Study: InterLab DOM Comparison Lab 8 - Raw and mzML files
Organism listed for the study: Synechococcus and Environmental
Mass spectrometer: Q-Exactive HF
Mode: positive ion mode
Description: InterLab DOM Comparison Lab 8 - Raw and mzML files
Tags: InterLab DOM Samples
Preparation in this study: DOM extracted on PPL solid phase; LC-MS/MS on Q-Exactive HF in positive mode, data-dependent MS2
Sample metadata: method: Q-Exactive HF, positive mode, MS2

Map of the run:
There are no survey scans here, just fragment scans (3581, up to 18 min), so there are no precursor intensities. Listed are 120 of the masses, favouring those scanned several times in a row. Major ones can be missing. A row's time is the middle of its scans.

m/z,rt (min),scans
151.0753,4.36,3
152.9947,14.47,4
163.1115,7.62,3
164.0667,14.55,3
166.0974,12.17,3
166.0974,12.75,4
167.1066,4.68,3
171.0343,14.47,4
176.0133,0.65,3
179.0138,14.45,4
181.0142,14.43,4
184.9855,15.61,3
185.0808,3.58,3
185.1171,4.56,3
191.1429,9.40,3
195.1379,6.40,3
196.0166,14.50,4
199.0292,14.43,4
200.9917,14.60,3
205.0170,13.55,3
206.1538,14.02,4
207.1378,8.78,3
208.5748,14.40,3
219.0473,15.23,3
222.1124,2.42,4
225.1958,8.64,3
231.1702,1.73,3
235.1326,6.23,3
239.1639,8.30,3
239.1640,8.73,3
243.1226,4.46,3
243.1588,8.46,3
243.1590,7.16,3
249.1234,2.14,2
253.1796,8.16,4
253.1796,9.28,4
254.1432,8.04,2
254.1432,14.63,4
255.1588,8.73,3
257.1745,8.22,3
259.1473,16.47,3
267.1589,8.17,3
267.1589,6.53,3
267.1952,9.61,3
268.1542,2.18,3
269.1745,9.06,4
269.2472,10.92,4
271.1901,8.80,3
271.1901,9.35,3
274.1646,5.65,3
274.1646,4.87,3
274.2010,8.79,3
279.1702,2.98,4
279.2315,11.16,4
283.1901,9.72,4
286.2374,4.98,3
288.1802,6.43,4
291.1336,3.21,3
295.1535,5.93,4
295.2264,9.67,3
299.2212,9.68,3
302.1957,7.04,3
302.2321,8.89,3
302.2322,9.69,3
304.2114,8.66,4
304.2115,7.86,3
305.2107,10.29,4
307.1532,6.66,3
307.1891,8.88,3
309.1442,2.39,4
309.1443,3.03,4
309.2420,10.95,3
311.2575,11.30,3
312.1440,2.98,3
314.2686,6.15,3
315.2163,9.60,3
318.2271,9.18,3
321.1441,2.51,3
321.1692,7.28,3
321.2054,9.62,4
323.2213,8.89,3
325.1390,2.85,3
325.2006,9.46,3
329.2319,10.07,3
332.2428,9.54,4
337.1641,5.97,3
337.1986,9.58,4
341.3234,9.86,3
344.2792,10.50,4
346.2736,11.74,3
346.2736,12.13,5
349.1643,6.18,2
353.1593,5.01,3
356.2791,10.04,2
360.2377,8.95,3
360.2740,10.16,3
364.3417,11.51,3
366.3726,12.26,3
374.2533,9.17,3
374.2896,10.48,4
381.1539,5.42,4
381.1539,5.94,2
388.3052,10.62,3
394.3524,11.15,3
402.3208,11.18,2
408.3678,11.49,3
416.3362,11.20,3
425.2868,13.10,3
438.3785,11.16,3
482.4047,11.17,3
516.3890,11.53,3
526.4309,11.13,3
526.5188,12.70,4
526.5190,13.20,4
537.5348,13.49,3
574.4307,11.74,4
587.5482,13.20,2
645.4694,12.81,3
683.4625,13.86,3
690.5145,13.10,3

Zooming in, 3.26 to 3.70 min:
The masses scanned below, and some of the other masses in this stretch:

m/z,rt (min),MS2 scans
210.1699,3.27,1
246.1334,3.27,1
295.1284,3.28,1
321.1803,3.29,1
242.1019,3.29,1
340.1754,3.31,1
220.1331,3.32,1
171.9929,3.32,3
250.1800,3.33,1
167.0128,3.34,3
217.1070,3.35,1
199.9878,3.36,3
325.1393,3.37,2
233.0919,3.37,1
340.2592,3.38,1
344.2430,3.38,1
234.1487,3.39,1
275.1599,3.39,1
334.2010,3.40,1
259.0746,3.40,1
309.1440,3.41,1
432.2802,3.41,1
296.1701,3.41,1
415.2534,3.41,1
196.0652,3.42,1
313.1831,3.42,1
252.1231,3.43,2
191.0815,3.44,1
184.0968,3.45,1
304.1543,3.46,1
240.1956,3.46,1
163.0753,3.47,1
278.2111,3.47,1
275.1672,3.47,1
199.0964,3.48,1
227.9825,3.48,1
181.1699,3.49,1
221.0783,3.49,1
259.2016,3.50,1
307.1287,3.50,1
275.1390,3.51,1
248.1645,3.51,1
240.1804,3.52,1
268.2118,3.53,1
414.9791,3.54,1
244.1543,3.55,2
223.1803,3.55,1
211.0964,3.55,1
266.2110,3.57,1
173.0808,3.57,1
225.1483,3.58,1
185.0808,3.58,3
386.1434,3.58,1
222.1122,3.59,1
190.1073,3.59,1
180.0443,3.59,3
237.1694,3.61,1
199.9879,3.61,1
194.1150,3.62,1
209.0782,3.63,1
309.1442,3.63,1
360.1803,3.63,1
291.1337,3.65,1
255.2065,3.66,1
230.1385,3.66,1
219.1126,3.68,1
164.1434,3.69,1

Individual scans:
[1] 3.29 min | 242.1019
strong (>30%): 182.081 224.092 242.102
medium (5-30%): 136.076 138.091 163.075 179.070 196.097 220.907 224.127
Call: C11H16NO5+; most likely C11H15NO5 as [M+H]+. No structure assigned. Estimated probability 0.88.
Peak formulas, by exact mass: 136.076 C8H10NO+ | 138.091 C8H12NO+ | 163.075 C10H11O2+ | 179.070 C10H11O3+ | 182.081 C9H12NO3+ | 196.097 C10H14NO3+ | 224.092 C11H14NO4+ | 242.102 C11H16NO5+ precursor

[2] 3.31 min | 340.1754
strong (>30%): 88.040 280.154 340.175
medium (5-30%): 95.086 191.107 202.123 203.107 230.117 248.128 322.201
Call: C17H26NO6+; most likely C17H25NO6 as [M+H]+. No structure assigned. Estimated probability 0.77.
Peak formulas, by exact mass: 88.040 C3H6NO2+ | 95.086 C7H11+ | 191.107 C12H15O2+ | 202.123 C13H16NO+ | 203.107 C13H15O2+ | 230.117 C14H16NO2+ | 248.128 C14H18NO3+ | 280.154 C15H22NO4+ | 340.175 C17H26NO6+ precursor

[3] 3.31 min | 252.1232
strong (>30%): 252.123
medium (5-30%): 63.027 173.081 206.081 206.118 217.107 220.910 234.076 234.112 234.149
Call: Composition C13H18NO4+; not identified further. Estimated probability 0.99.
Peak formulas, by exact mass: 173.081 C8H13O4+ | 206.081 C11H12NO3+ | 206.118 C12H16NO2+ | 234.112 C13H16NO3+ | 252.123 C13H18NO4+ precursor

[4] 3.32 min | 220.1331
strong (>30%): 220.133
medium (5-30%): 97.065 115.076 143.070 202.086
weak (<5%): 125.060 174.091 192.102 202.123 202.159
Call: C13H18NO2+; most likely C13H17NO2 as [M+H]+. No structure assigned. Estimated probability 0.85.
Possible structures for C13H17NO2 [M+H]+ (probability): alminoprofen, C=C(C)CNc1ccc(C(C)C(=O)O)cc1: 0.44 | 2-(1,2,3,4-tetrahydronaphthalen-1-ylamino)propanoic acid, CC(NC1CCCc2ccccc21)C(=O)O: 0.05 | none of these: 0.51
Peak formulas, by exact mass: 97.065 C6H9O+ | 115.076 C6H11O2+ | 125.060 C7H9O2+ | 174.091 C11H12NO+ | 192.102 C11H14NO2+ | 202.123 C13H16NO+ | 220.133 C13H18NO2+ precursor

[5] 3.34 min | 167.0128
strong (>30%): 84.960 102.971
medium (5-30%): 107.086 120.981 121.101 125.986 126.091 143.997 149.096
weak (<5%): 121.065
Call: Reads as inorganic or metal-containing ion. Estimated probability 0.80.

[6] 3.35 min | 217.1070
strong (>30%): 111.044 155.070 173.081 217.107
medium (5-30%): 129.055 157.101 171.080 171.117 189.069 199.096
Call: Composition C10H17O5+; not identified further. Estimated probability 0.90.
Peak formulas, by exact mass: 111.044 C6H7O2+ | 129.055 C6H9O3+ | 155.070 C8H11O3+ | 173.081 C8H13O4+ | 199.096 C10H15O4+ | 217.107 C10H17O5+ precursor

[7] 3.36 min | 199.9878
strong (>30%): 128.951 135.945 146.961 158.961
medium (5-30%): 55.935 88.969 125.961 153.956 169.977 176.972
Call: Reads as inorganic or metal-containing ion. Estimated probability 0.80.

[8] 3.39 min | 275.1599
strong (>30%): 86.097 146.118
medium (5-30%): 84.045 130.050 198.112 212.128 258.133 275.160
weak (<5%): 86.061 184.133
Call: Level 3: related to the [M+H]+ ion of gamma-Glutamylleucine, CC(C)CC(NC(=O)CCC(N)C(=O)O)C(=O)O, with +CH2 (+14.0157 Da). So [M+H]+ of C12H22N2O5. Likely change: one more CH2 (methylated form or homolog).
Peak formulas, by exact mass: 84.045 C4H6NO+ | 86.061 C4H8NO+ | 86.097 C5H12N+ | 130.050 C5H8NO3+ | 146.118 C7H16NO2+ | 184.133 C10H18NO2+ | 198.112 C10H16NO3+ | 212.128 C11H18NO3+ | 258.133 C12H20NO5+ | 275.160 C12H23N2O5+ precursor

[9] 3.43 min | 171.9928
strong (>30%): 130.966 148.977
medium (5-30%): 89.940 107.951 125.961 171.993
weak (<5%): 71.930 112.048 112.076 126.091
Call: Reads as inorganic or metal-containing ion. Estimated probability 0.80.

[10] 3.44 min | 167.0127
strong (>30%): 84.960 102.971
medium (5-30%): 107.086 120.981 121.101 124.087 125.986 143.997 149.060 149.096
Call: Reads as inorganic or metal-containing ion. Estimated probability 0.80.

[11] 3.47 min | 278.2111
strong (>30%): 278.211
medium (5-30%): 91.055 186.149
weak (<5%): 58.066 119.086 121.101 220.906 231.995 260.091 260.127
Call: C17H28NO2+; most likely C17H28NO2 as [M]+. No structure assigned. Estimated probability 0.82.
Possible structures (probability): C[N+](C)(CCCCCCCC(=O)O)Cc1ccccc1 as [M]+ (in silico): 0.18 | 10-(benzylamino)decanoic acid, O=C(O)CCCCCCCCCNCc1ccccc1 as [M+H]+: 0.04 | none of these: 0.78
Peak formulas, by exact mass: 58.066 C3H8N+ | 91.055 C7H7+ | 119.086 C9H11+ | 121.101 C9H13+ | 186.149 C10H20NO2+ | 278.211 C17H28NO2+ precursor

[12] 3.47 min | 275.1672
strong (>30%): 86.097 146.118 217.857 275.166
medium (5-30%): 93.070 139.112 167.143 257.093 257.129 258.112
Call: By mass alone: 167.143 C11H19O+, 146.118 C7H16NO2+, 139.112 C9H15O+. Formula: undetermined. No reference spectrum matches.

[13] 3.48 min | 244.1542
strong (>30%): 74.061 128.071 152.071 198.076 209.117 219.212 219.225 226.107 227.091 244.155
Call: Tentative composition C12H22NO4+. Estimated probability 0.89.
Peak formulas, by exact mass: 74.061 C3H8NO+ | 128.071 C6H10NO2+ | 209.117 C12H17O3+ | 244.155 C12H22NO4+ precursor

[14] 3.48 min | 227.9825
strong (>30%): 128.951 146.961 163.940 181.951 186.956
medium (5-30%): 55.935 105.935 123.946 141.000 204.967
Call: Reads as inorganic or metal-containing ion. Estimated probability 0.80.

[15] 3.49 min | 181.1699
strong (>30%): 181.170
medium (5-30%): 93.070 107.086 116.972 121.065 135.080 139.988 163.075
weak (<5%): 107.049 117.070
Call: By mass alone: 107.086 C8H11+, 93.070 C7H9+. Formula: undetermined. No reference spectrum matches.

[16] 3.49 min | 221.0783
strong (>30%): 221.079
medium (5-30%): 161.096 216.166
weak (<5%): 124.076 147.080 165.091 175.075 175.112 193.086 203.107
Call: Composition C10H14NaO4+; not identified further. This ion alone may not settle the call.

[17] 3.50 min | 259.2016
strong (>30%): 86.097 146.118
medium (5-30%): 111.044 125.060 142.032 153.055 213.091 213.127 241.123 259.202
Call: C13H27N2O3+; most likely C13H26N2O3 as [M+H]+. No structure assigned. Estimated probability 0.88. Class: Carboxylic acids and derivatives.
Possible structures for C13H26N2O3 [M+H]+ (probability): Leu-leu-ome, COC(=O)C(CC(C)C)NC(=O)C(N)CC(C)C: 0.20 | CCC(C)C(NC(=O)C(N)CC(C)C)C(=O)OC (in silico): 0.10 | methyl 2-(3-isopentylureido)-3-methylpentanoate, CCC(C)C(NC(=O)NCCC(C)C)C(=O)OC: 0.06 | none of these: 0.64
Peak formulas, by exact mass: 86.097 C5H12N+ | 111.044 C6H7O2+ | 125.060 C7H9O2+ | 146.118 C7H16NO2+ | 259.202 C13H27N2O3+ precursor

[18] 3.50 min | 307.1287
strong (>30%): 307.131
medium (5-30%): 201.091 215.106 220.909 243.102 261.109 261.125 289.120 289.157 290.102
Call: Neutral losses: NH3 to 290.102, CH2O2 to 261.125. Formula: undetermined. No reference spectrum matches.

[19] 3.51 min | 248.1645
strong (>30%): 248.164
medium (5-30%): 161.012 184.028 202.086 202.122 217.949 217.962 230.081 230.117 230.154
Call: Composition C15H22NO2+; not identified further.

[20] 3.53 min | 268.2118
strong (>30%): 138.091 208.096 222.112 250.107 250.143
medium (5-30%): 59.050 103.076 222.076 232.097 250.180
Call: Tentative composition C12H30NO5+. This spectrum alone may not be enough to confirm it.

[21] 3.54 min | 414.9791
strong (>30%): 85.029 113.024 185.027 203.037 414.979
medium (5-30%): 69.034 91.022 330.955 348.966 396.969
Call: Neutral losses: H2O to 396.969. By mass alone: 113.024 C5H5O3+, 85.029 C4H5O2+. Formula: undetermined. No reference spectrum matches.

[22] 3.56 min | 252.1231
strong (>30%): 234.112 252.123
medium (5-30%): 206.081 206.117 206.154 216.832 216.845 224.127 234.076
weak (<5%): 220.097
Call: C13H18NO4+; most likely C13H17NO4 as [M+H]+. No structure assigned. Estimated probability 0.82.
Peak formulas, by exact mass: 206.081 C11H12NO3+ | 206.117 C12H16NO2+ | 220.097 C12H14NO3+ | 234.112 C13H16NO3+ | 252.123 C13H18NO4+ precursor

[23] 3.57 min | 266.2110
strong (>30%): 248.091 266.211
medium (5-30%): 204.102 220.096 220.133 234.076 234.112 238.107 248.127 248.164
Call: Tentative composition C16H28NO2+. This spectrum alone may not be enough to confirm it.

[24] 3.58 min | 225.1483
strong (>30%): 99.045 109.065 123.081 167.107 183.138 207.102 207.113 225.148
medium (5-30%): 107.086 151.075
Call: C13H21O3+; most likely C13H20O3 as [M+H]+. No structure assigned. Estimated probability 0.77.
Peak formulas, by exact mass: 99.045 C5H7O2+ | 107.086 C8H11+ | 109.065 C7H9O+ | 123.081 C8H11O+ | 151.075 C9H11O2+ | 167.107 C10H15O2+ | 183.138 C11H19O2+ | 225.148 C13H21O3+ precursor

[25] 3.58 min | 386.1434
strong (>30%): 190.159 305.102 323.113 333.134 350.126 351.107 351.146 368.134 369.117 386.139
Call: Neutral losses: NH3 to 369.117, H2O to 368.134, H2O + NH3 to 351.107. Formula: undetermined. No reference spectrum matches.

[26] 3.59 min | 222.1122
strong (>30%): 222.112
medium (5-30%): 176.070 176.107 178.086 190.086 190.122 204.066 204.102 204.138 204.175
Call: Composition C12H16NO3+; not identified further. Estimated probability 0.99.
Peak formulas, by exact mass: 176.070 C10H10NO2+ | 176.107 C11H14NO+ | 178.086 C10H12NO2+ | 190.086 C11H12NO2+ | 204.102 C12H14NO2+ | 222.112 C12H16NO3+ precursor

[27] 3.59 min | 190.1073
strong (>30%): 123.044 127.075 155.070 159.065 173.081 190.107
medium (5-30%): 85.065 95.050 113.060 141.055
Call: C8H16NO4+; most likely C8H12O4 as [M+NH4]+. No structure assigned. Estimated probability 0.97.
Possible structures for C8H12O4 [M+NH4]+ (probability): methyl 5,5-dimethyl-2-oxooxolane-3-carboxylate, COC(=O)C1CC(C)(C)OC1=O: 0.13 | methyl (2R,3R)-2,3-dimethyl-5-oxooxolane-2-carboxylate, COC(=O)C1(C)OC(=O)CC1C: 0.03 | none of these: 0.84
Peak formulas, by exact mass: 85.065 C5H9O+ | 95.050 C6H7O+ | 113.060 C6H9O2+ | 123.044 C7H7O2+ | 127.075 C7H11O2+ | 141.055 C7H9O3+ | 155.070 C8H11O3+ | 159.065 C7H11O4+ | 173.081 C8H13O4+ | 190.107 C8H16NO4+ precursor

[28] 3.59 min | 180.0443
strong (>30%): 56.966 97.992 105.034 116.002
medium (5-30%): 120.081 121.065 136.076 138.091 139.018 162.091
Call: Likely calcium adduct ion: CaC6H10N3O+. Estimated probability 0.77.

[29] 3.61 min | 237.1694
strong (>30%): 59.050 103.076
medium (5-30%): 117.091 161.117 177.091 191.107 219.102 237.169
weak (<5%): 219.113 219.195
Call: C11H25O5+; most likely C11H24O5 as [M+H]+. No structure assigned. Estimated probability 0.93.
Peak formulas, by exact mass: 59.050 C3H7O+ | 103.076 C5H11O2+ | 117.091 C6H13O2+ | 161.117 C8H17O3+ | 237.169 C11H25O5+ precursor

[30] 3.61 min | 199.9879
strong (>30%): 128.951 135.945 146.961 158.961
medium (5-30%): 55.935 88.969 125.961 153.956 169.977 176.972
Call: Reads as inorganic or metal-containing ion. Estimated probability 0.80.

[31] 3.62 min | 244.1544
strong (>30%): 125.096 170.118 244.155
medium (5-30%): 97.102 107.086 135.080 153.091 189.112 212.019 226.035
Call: Composition C12H22NO4+; not identified further. Estimated probability 1.00.
Peak formulas, by exact mass: 97.102 C7H13+ | 107.086 C8H11+ | 125.096 C8H13O+ | 135.080 C9H11O+ | 153.091 C9H13O2+ | 170.118 C9H16NO2+ | 189.112 C9H17O4+ | 244.155 C12H22NO4+ precursor

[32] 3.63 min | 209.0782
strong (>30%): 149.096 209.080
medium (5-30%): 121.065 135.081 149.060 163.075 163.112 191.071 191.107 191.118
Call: Tentative composition C9H14NaO4+.

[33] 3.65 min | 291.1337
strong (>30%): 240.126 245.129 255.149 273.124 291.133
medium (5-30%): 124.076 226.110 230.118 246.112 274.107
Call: Composition C15H19N2O4+; not identified further. Estimated probability 0.98.
Peak formulas, by exact mass: 124.076 C7H10NO+ | 226.110 C14H14N2O+• | 230.118 C14H16NO2+ | 245.129 C14H17N2O2+ | 246.112 C14H16NO3+ | 273.124 C15H17N2O3+ | 274.107 C15H16NO4+ | 291.133 C15H19N2O4+ precursor

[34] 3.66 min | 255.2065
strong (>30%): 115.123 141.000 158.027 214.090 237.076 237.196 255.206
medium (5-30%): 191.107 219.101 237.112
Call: Tentative composition C14H27N2O2+.

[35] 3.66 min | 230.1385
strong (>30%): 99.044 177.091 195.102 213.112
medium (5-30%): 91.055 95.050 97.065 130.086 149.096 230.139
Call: Composition C11H20NO4+; not identified further. Estimated probability 1.00.
Peak formulas, by exact mass: 91.055 C7H7+ | 95.050 C6H7O+ | 97.065 C6H9O+ | 99.044 C5H7O2+ | 149.096 C10H13O+ | 177.091 C11H13O2+ | 195.102 C11H15O3+ | 213.112 C11H17O4+ | 230.139 C11H20NO4+ precursor

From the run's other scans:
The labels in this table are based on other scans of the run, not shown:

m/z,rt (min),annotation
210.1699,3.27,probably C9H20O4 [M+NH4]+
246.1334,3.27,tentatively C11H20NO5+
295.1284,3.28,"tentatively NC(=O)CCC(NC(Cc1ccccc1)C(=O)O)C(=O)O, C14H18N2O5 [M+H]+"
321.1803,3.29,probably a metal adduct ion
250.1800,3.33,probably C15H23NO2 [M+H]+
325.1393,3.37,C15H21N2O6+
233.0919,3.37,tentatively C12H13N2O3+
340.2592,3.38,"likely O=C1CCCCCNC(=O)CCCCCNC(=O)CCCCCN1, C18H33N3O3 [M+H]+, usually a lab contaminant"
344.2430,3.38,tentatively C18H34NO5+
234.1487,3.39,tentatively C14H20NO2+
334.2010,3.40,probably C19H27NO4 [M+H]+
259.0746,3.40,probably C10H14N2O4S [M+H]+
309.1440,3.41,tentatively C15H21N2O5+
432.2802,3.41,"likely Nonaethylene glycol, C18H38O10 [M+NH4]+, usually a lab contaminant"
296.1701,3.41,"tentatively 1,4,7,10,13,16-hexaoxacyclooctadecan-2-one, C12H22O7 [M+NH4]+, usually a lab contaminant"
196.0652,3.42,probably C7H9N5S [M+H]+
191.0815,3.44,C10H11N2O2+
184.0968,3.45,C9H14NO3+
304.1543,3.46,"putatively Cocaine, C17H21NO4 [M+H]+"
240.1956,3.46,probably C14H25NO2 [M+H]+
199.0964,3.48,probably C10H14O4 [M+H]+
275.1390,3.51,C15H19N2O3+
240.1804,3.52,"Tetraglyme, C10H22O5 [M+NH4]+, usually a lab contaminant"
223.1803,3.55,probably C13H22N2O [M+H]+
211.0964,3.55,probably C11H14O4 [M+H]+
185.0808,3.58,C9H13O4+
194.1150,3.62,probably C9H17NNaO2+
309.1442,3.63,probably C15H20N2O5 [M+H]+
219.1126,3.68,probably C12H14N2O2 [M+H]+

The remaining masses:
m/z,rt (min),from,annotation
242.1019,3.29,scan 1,probably C11H15NO5 [M+H]+
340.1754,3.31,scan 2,probably C17H25NO6 [M+H]+
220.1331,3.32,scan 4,probably C13H17NO2 [M+H]+
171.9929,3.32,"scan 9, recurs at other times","probably an inorganic or metal-containing ion (perhaps background, or a peak's tail)"
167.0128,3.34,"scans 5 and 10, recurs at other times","probably an inorganic or metal-containing ion (perhaps background, or a peak's tail)"
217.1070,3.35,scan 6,C10H17O5+
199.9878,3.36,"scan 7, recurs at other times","probably an inorganic or metal-containing ion (perhaps background, or a peak's tail)"
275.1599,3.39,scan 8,probably C12H22N2O5 [M+H]+
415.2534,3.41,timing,"probably [M+H]+ of the molecule that gives 432.2802 (likely Nonaethylene glycol), usually a lab contaminant"
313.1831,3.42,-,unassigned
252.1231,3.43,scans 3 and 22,probably C13H17NO4 [M+H]+
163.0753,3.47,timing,probably [M+H-2H2O]+ of the molecule that gives 199.0964 (C10H14O4)
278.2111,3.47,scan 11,probably C17H28NO2 [M]+
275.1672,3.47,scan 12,unassigned
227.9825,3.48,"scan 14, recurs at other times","probably an inorganic or metal-containing ion (perhaps background, or a peak's tail)"
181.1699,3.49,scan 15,unassigned
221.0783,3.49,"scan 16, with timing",probably [M+Na]+ of the molecule that gives 199.0964 (C10H14O4)
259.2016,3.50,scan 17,probably C13H26N2O3 [M+H]+
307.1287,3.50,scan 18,unassigned
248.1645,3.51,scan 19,probably C15H22NO2+
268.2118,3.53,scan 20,tentatively C12H30NO5+
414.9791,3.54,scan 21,unassigned
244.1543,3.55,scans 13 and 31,tentatively C12H22NO4+
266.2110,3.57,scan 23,tentatively C16H28NO2+
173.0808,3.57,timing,probably [M+H]+ of the molecule that gives 190.1073 (C8H12O4)
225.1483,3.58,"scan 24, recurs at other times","probably C13H20O3 [M+H]+ (perhaps background, or a peak's tail)"
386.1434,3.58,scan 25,unassigned
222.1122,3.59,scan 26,C12H16NO3+
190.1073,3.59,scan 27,probably C8H12O4 [M+NH4]+
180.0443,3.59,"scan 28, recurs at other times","probably a calcium adduct ion (perhaps background, or a peak's tail)"
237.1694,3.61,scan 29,probably C11H24O5 [M+H]+
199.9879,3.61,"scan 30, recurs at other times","probably an inorganic or metal-containing ion (perhaps background, or a peak's tail)"
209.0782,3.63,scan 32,tentatively C9H14NaO4+
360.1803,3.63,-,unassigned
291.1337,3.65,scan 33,C15H19N2O4+
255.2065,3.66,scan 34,tentatively C14H27N2O2+
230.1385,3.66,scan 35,C11H20NO4+
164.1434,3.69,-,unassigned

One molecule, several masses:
- At 3.41 min, 2 masses probably come from one molecule, likely Nonaethylene glycol (C18H38O10), usually a lab contaminant: 432.2802 [M+NH4]+ and 415.2534 [M+H]+.
- At 3.48 min, 3 masses probably come from one molecule, C10H14O4: 199.0964 [M+H]+, 221.0783 [M+Na]+ and 163.0753 [M+H-2H2O]+.
- At 3.59 min, 2 masses probably come from one molecule, C8H12O4: 190.1073 [M+NH4]+ and 173.0808 [M+H]+.